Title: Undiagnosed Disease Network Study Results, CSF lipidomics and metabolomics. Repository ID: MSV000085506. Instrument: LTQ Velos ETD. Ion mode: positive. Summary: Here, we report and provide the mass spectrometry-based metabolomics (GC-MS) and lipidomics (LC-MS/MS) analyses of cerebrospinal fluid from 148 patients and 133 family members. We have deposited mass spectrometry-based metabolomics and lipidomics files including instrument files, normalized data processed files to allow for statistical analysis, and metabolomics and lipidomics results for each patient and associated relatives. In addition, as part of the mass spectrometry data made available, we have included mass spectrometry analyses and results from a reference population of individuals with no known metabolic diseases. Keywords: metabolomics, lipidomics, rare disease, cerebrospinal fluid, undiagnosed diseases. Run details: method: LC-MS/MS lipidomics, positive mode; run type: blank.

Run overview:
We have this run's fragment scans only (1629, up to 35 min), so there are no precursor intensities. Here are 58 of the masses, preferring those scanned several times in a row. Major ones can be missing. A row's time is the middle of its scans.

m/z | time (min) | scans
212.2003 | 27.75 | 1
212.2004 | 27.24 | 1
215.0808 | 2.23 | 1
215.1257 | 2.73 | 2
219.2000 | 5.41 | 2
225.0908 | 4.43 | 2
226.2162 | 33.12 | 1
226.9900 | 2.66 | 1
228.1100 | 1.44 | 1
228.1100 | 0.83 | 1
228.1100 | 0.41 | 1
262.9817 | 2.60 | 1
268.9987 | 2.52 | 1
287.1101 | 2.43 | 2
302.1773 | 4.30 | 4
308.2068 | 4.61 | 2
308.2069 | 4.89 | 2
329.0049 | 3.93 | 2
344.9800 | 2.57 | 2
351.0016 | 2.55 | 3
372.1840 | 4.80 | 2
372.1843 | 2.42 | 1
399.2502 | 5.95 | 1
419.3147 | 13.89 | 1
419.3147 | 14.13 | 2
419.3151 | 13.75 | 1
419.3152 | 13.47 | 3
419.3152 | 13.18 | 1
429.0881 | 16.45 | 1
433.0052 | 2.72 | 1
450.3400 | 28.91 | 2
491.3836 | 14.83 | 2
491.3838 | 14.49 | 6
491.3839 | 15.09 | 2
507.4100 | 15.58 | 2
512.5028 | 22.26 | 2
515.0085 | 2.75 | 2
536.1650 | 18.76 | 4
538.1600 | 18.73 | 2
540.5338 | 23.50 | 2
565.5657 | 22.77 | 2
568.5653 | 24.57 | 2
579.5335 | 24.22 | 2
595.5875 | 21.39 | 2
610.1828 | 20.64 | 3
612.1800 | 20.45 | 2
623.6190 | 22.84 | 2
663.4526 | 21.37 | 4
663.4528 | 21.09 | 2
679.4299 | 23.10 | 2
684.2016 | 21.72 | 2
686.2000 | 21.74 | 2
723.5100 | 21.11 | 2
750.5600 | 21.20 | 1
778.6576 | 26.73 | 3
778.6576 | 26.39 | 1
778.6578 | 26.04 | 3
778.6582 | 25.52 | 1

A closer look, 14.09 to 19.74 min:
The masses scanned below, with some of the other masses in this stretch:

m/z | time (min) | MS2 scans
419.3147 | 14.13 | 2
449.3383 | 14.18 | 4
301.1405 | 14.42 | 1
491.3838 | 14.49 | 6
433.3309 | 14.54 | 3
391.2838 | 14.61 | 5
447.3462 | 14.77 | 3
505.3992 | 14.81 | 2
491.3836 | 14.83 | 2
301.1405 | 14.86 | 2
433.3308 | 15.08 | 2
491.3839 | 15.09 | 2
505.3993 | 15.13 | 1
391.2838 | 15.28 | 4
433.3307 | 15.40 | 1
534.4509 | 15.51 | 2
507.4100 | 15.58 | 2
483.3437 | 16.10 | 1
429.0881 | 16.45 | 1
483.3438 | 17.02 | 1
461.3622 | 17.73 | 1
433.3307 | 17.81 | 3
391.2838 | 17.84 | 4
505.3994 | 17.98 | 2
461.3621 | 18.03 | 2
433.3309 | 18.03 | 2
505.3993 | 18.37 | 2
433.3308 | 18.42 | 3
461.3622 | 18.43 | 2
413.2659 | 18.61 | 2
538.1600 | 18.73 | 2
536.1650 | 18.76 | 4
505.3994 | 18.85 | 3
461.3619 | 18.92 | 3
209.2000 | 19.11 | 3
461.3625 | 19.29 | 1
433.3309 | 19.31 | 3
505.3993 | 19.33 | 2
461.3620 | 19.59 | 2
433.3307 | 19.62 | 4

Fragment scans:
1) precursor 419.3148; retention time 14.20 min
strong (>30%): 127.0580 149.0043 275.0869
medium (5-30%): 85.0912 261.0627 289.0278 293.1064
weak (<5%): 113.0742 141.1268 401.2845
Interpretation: Tentative composition C26H43O4+. This scan alone may not settle the call. Some main peaks are unassigned, so the spectrum may be mixed.

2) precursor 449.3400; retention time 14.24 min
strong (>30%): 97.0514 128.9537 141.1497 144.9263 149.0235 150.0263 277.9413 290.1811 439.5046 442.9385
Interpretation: Tentative composition C26H45N2O4+. This scan alone may not settle the call.

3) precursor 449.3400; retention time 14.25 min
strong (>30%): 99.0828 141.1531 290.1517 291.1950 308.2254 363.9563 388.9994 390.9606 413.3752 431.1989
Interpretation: Tentative composition C26H45N2O4+. This scan alone may not settle the call. Some main peaks are unassigned, so the spectrum may be mixed.

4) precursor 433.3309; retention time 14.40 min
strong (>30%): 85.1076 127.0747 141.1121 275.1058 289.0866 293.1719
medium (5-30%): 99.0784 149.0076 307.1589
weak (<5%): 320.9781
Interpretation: Tentative composition C27H45O4+. This scan alone may not settle the call. Some main peaks are unassigned, so the spectrum may be mixed.

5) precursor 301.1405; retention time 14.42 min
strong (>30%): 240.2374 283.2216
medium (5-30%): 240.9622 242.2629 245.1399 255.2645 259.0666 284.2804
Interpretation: The ion is C16H22NaO4+. Another ion of the same compound would help confirm this.

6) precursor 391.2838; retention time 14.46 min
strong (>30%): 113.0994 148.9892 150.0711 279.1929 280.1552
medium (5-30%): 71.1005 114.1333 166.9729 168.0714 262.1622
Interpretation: Tentative composition C24H39O4+. This scan alone may not settle the call. Some main peaks are unassigned, so the spectrum may be mixed.

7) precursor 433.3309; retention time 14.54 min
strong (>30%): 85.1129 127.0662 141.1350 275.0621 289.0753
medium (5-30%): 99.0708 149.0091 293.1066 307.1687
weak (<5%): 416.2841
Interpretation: Tentative composition C27H45O4+. This scan alone may not settle the call. Some main peaks are unassigned, so the spectrum may be mixed.

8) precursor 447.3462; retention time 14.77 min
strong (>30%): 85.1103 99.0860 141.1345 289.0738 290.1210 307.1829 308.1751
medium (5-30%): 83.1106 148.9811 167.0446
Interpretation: Tentative composition C28H47O4+. This scan alone may not settle the call. Some main peaks are unassigned, so the spectrum may be mixed.

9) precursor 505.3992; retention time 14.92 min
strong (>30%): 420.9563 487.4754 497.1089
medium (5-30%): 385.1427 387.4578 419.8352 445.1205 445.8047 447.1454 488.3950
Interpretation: Tentative composition C30H53N2O4+. This scan alone may not settle the call. Some main peaks are unassigned, so the spectrum may be mixed.

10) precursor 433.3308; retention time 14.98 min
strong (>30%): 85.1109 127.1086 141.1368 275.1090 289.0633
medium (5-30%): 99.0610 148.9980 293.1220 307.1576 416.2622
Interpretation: Tentative composition C27H45O4+. This scan alone may not settle the call. Some main peaks are unassigned, so the spectrum may be mixed.

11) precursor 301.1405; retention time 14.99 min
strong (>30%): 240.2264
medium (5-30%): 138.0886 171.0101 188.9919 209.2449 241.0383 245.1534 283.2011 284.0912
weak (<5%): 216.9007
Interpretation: The ion is C16H22NaO4+. Another ion of the same compound would help confirm this.

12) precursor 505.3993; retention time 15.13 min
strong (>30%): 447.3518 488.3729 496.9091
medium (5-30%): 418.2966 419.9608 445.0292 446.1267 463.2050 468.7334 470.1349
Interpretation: Tentative composition C30H53N2O4+. This scan alone may not settle the call. Some main peaks are unassigned, so the spectrum may be mixed.

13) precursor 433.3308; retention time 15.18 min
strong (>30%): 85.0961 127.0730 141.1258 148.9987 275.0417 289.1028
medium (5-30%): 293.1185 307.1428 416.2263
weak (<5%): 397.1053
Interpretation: Tentative composition C27H45O4+. This scan alone may not settle the call. Some main peaks are unassigned, so the spectrum may be mixed.

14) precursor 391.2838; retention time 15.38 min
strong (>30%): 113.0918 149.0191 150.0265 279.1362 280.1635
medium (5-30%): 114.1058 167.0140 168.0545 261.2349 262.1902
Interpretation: Tentative composition C24H39O4+. Some main peaks are unassigned, so the spectrum may be mixed.

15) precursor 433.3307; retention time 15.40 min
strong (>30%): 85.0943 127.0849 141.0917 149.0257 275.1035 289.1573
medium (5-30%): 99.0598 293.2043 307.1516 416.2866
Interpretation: Tentative composition C27H45O4+. This scan alone may not settle the call. Some main peaks are unassigned, so the spectrum may be mixed.

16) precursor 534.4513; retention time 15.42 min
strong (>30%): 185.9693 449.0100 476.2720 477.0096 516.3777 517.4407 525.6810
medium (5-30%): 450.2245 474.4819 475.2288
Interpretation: Tentative composition C33H60NO4+. This scan alone may not settle the call. Some main peaks are unassigned, so the spectrum may be mixed.

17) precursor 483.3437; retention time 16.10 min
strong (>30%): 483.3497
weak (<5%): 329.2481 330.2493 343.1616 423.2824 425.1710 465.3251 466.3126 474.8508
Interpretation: Tentative composition C29H48NaO4+. Another ion of the same compound would help confirm this.

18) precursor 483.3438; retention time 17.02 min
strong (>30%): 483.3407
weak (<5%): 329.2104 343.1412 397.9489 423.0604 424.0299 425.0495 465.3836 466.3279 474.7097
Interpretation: Tentative composition C29H48NaO4+. Another ion of the same compound would help confirm this.

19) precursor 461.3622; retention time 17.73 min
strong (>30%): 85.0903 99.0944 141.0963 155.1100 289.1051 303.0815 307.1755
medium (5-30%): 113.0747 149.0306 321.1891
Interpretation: The ion is C29H49O4+. This scan alone may not settle the call. Some main peaks are unassigned, so the spectrum may be mixed.

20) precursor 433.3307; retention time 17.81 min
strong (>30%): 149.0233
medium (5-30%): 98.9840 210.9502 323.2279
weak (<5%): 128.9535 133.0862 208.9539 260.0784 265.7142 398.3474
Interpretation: Tentative composition C27H45O4+.
Fragment ions:
- 149.0233: C8H5O3+
Structure candidates for C27H44O4 [M+H]+, most likely first:
- 2-O-decyl 1-O-nonyl benzene-1,2-dicarboxylate, CCCCCCCCCCOC(=O)c1ccccc1C(=O)OCCCCCCCCC (16%)
- not listed (84%)

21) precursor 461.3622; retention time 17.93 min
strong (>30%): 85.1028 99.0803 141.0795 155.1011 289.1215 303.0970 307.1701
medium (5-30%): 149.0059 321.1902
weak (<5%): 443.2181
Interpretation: The ion is C29H49O4+. This scan alone may not settle the call. Some main peaks are unassigned, so the spectrum may be mixed.

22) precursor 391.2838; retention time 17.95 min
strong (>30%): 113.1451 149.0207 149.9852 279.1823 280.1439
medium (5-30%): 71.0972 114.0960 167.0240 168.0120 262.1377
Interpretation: Tentative composition C24H39O4+. Some main peaks are unassigned, so the spectrum may be mixed.

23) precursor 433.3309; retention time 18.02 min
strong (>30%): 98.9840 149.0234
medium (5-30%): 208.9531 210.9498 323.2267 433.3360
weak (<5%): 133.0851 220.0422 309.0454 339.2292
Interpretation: Tentative composition C27H45O4+.
Fragment ions:
- 149.0234: C8H5O3+
- 433.3360: precursor
Structure candidates for C27H44O4 [M+H]+, most likely first:
- 2-O-decyl 1-O-nonyl benzene-1,2-dicarboxylate, CCCCCCCCCCOC(=O)c1ccccc1C(=O)OCCCCCCCCC (16%)
- not listed (84%)

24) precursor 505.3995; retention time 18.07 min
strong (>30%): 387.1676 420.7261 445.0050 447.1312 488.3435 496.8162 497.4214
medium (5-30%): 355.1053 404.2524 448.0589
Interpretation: Tentative composition C30H53N2O4+. This scan alone may not settle the call. Some main peaks are unassigned, so the spectrum may be mixed.

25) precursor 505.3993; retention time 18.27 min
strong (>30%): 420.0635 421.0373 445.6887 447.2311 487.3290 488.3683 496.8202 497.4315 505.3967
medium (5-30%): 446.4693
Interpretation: Tentative composition C30H53N2O4+. This scan alone may not settle the call. Some main peaks are unassigned, so the spectrum may be mixed.

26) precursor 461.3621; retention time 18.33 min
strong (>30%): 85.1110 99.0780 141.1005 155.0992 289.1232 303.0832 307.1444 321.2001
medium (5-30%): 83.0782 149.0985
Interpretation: The ion is C29H49O4+. This scan alone may not settle the call. Some main peaks are unassigned, so the spectrum may be mixed.

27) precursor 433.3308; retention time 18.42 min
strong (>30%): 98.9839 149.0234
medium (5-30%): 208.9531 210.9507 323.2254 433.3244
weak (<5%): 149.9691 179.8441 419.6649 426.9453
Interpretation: Tentative composition C27H45O4+.
Fragment ions:
- 149.0234: C8H5O3+
Structure candidates for C27H44O4 [M+H]+, most likely first:
- 2-O-decyl 1-O-nonyl benzene-1,2-dicarboxylate, CCCCCCCCCCOC(=O)c1ccccc1C(=O)OCCCCCCCCC (16%)
- not listed (84%)

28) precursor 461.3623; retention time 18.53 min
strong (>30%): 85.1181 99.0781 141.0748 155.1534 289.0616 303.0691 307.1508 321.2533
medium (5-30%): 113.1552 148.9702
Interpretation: Tentative composition C29H49O4+. This scan alone may not settle the call. Some main peaks are unassigned, so the spectrum may be mixed.

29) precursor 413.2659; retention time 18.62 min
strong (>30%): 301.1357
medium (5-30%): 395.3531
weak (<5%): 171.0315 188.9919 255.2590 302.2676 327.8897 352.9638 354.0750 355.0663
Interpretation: Likely formula C24H38O4 ([M+Na]+, ion C24H38NaO4+).

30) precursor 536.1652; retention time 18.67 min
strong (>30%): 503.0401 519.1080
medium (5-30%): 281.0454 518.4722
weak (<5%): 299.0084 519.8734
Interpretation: Reads as siloxane background ion. This scan alone may not settle the call.

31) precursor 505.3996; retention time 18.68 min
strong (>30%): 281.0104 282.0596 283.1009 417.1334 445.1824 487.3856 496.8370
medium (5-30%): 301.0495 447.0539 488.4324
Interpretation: Tentative composition C30H53N2O4+. This scan alone may not settle the call. Some main peaks are unassigned, so the spectrum may be mixed.

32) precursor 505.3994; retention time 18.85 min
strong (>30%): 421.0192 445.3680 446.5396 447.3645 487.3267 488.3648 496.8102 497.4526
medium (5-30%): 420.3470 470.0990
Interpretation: Tentative composition C30H53N2O4+. This scan alone may not settle the call. Some main peaks are unassigned, so the spectrum may be mixed.

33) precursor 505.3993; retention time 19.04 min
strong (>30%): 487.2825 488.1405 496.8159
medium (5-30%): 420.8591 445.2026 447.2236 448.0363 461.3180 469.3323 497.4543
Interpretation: Tentative composition C30H53N2O4+. This scan alone may not settle the call. Some main peaks are unassigned, so the spectrum may be mixed.

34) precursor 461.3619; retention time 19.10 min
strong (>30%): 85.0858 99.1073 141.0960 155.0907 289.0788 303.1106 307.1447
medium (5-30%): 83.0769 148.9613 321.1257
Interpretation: Tentative composition C29H49O4+. This scan alone may not settle the call. Some main peaks are unassigned, so the spectrum may be mixed.

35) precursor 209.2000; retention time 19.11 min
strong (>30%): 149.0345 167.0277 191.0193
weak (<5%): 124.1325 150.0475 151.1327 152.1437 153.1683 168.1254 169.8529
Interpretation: Tentative composition C13H25N2+. This scan alone may not settle the call. Some main peaks are unassigned, so the spectrum may be mixed.

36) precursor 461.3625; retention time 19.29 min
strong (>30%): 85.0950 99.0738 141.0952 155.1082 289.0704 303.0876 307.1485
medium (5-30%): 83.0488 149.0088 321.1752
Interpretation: The ion is C29H49O4+. This scan alone may not settle the call. Some main peaks are unassigned, so the spectrum may be mixed.

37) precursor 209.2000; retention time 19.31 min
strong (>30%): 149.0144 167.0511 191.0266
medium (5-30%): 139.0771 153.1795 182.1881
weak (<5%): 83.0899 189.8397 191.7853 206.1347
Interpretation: Tentative composition C13H25N2+. This scan alone may not settle the call. Some main peaks are unassigned, so the spectrum may be mixed.

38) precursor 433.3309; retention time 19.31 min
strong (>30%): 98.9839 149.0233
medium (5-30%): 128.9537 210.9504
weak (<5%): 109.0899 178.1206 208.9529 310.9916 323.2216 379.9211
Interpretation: Tentative composition C27H45O4+.
Fragment ions:
- 149.0233: C8H5O3+
- 323.2216: C19H31O4+
Structure candidates for C27H44O4 [M+H]+, most likely first:
- 2-O-decyl 1-O-nonyl benzene-1,2-dicarboxylate, CCCCCCCCCCOC(=O)c1ccccc1C(=O)OCCCCCCCCC (16%)
- not listed (84%)

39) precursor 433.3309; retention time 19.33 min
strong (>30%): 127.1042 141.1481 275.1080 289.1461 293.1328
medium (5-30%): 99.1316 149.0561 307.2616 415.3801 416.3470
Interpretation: Tentative composition C27H45O4+. Some main peaks are unassigned, so the spectrum may be mixed.

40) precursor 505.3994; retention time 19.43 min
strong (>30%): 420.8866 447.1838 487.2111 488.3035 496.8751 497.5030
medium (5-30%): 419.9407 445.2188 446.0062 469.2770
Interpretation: Tentative composition C30H53N2O4+. This scan alone may not settle the call. Some main peaks are unassigned, so the spectrum may be mixed.

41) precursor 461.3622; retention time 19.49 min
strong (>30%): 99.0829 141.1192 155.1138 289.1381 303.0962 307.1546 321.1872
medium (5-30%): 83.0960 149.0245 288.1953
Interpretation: Tentative composition C29H49O4+. This scan alone may not settle the call. Some main peaks are unassigned, so the spectrum may be mixed.

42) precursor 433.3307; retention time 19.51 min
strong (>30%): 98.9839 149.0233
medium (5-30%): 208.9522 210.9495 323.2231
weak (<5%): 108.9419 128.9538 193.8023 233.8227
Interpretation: Tentative composition C27H45O4+.
Fragment ions:
- 149.0233: C8H5O3+
- 323.2231: C19H31O4+
Structure candidates for C27H44O4 [M+H]+, most likely first:
- 2-O-decyl 1-O-nonyl benzene-1,2-dicarboxylate, CCCCCCCCCCOC(=O)c1ccccc1C(=O)OCCCCCCCCC (16%)
- not listed (84%)

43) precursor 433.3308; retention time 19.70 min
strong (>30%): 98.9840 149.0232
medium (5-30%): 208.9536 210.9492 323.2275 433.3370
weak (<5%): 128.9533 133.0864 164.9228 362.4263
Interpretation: Tentative composition C27H45O4+.
Fragment ions:
- 149.0232: C8H5O3+
- 433.3370: precursor
Structure candidates for C27H44O4 [M+H]+, most likely first:
- 2-O-decyl 1-O-nonyl benzene-1,2-dicarboxylate, CCCCCCCCCCOC(=O)c1ccccc1C(=O)OCCCCCCCCC (16%)
- not listed (84%)

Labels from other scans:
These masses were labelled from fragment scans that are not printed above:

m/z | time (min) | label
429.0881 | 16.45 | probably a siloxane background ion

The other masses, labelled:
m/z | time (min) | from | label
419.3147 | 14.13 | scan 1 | tentatively C26H43O4+ (the spectrum may be mixed)
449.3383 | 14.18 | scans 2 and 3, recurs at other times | tentatively C26H45N2O4+ (perhaps background, or a peak's tail)
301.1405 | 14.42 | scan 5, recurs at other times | probably C16H22NaO4+ (perhaps background, or a peak's tail)
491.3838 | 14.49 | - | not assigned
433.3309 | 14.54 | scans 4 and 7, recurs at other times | tentatively C27H45O4+ (the spectrum may be mixed) (perhaps background, or a peak's tail)
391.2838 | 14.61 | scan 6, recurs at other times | tentatively C24H39O4+ (the spectrum may be mixed) (perhaps background, or a peak's tail)
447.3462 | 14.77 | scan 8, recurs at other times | tentatively C28H47O4+ (the spectrum may be mixed) (perhaps background, or a peak's tail)
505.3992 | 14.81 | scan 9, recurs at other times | tentatively C30H53N2O4+ (the spectrum may be mixed) (perhaps background, or a peak's tail)
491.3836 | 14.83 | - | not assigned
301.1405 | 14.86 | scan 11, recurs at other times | probably C16H22NaO4+ (perhaps background, or a peak's tail)
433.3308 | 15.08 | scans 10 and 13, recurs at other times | tentatively C27H45O4+ (the spectrum may be mixed) (perhaps background, or a peak's tail)
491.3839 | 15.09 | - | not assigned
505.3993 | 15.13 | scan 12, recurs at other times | tentatively C30H53N2O4+ (the spectrum may be mixed) (perhaps background, or a peak's tail)
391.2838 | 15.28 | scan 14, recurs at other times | tentatively C24H39O4+ (the spectrum may be mixed) (perhaps background, or a peak's tail)
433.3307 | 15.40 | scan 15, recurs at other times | tentatively C27H45O4+ (the spectrum may be mixed) (perhaps background, or a peak's tail)
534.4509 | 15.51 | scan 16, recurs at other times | tentatively C33H60NO4+ (the spectrum may be mixed) (perhaps background, or a peak's tail)
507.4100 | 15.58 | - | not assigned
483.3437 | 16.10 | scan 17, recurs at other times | tentatively C29H48NaO4+ (perhaps background, or a peak's tail)
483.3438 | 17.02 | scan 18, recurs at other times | tentatively C29H48NaO4+ (perhaps background, or a peak's tail)
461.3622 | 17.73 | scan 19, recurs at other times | probably C29H49O4+ (the spectrum may be mixed) (perhaps background, or a peak's tail)
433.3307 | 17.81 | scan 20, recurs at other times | tentatively C27H45O4+ (perhaps background, or a peak's tail)
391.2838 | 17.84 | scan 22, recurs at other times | tentatively C24H39O4+ (the spectrum may be mixed) (perhaps background, or a peak's tail)
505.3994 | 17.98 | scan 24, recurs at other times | tentatively C30H53N2O4+ (the spectrum may be mixed) (perhaps background, or a peak's tail)
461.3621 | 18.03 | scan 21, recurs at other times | probably C29H49O4+ (the spectrum may be mixed) (perhaps background, or a peak's tail)
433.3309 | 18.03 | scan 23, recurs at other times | tentatively C27H45O4+ (perhaps background, or a peak's tail)
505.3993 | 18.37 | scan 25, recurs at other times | tentatively C30H53N2O4+ (the spectrum may be mixed) (perhaps background, or a peak's tail)
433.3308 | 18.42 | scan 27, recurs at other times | tentatively C27H45O4+ (perhaps background, or a peak's tail)
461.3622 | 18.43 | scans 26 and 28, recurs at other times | probably C29H49O4+ (the spectrum may be mixed) (perhaps background, or a peak's tail)
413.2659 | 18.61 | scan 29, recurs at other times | probably C24H38O4 [M+Na]+ (perhaps background, or a peak's tail)
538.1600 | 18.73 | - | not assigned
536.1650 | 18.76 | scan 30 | probably a siloxane background ion
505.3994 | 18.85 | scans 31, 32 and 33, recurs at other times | tentatively C30H53N2O4+ (the spectrum may be mixed) (perhaps background, or a peak's tail)
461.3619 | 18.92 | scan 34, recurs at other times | tentatively C29H49O4+ (the spectrum may be mixed) (perhaps background, or a peak's tail)
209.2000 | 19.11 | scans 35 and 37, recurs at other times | tentatively C13H25N2+ (the spectrum may be mixed) (perhaps background, or a peak's tail)
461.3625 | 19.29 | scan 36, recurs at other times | probably C29H49O4+ (the spectrum may be mixed) (perhaps background, or a peak's tail)
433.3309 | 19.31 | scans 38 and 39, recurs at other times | tentatively C27H45O4+ (perhaps background, or a peak's tail)
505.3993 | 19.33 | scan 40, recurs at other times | tentatively C30H53N2O4+ (the spectrum may be mixed) (perhaps background, or a peak's tail)
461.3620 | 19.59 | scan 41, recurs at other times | tentatively C29H49O4+ (the spectrum may be mixed) (perhaps background, or a peak's tail)
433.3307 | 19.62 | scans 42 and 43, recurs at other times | tentatively C27H45O4+ (perhaps background, or a peak's tail)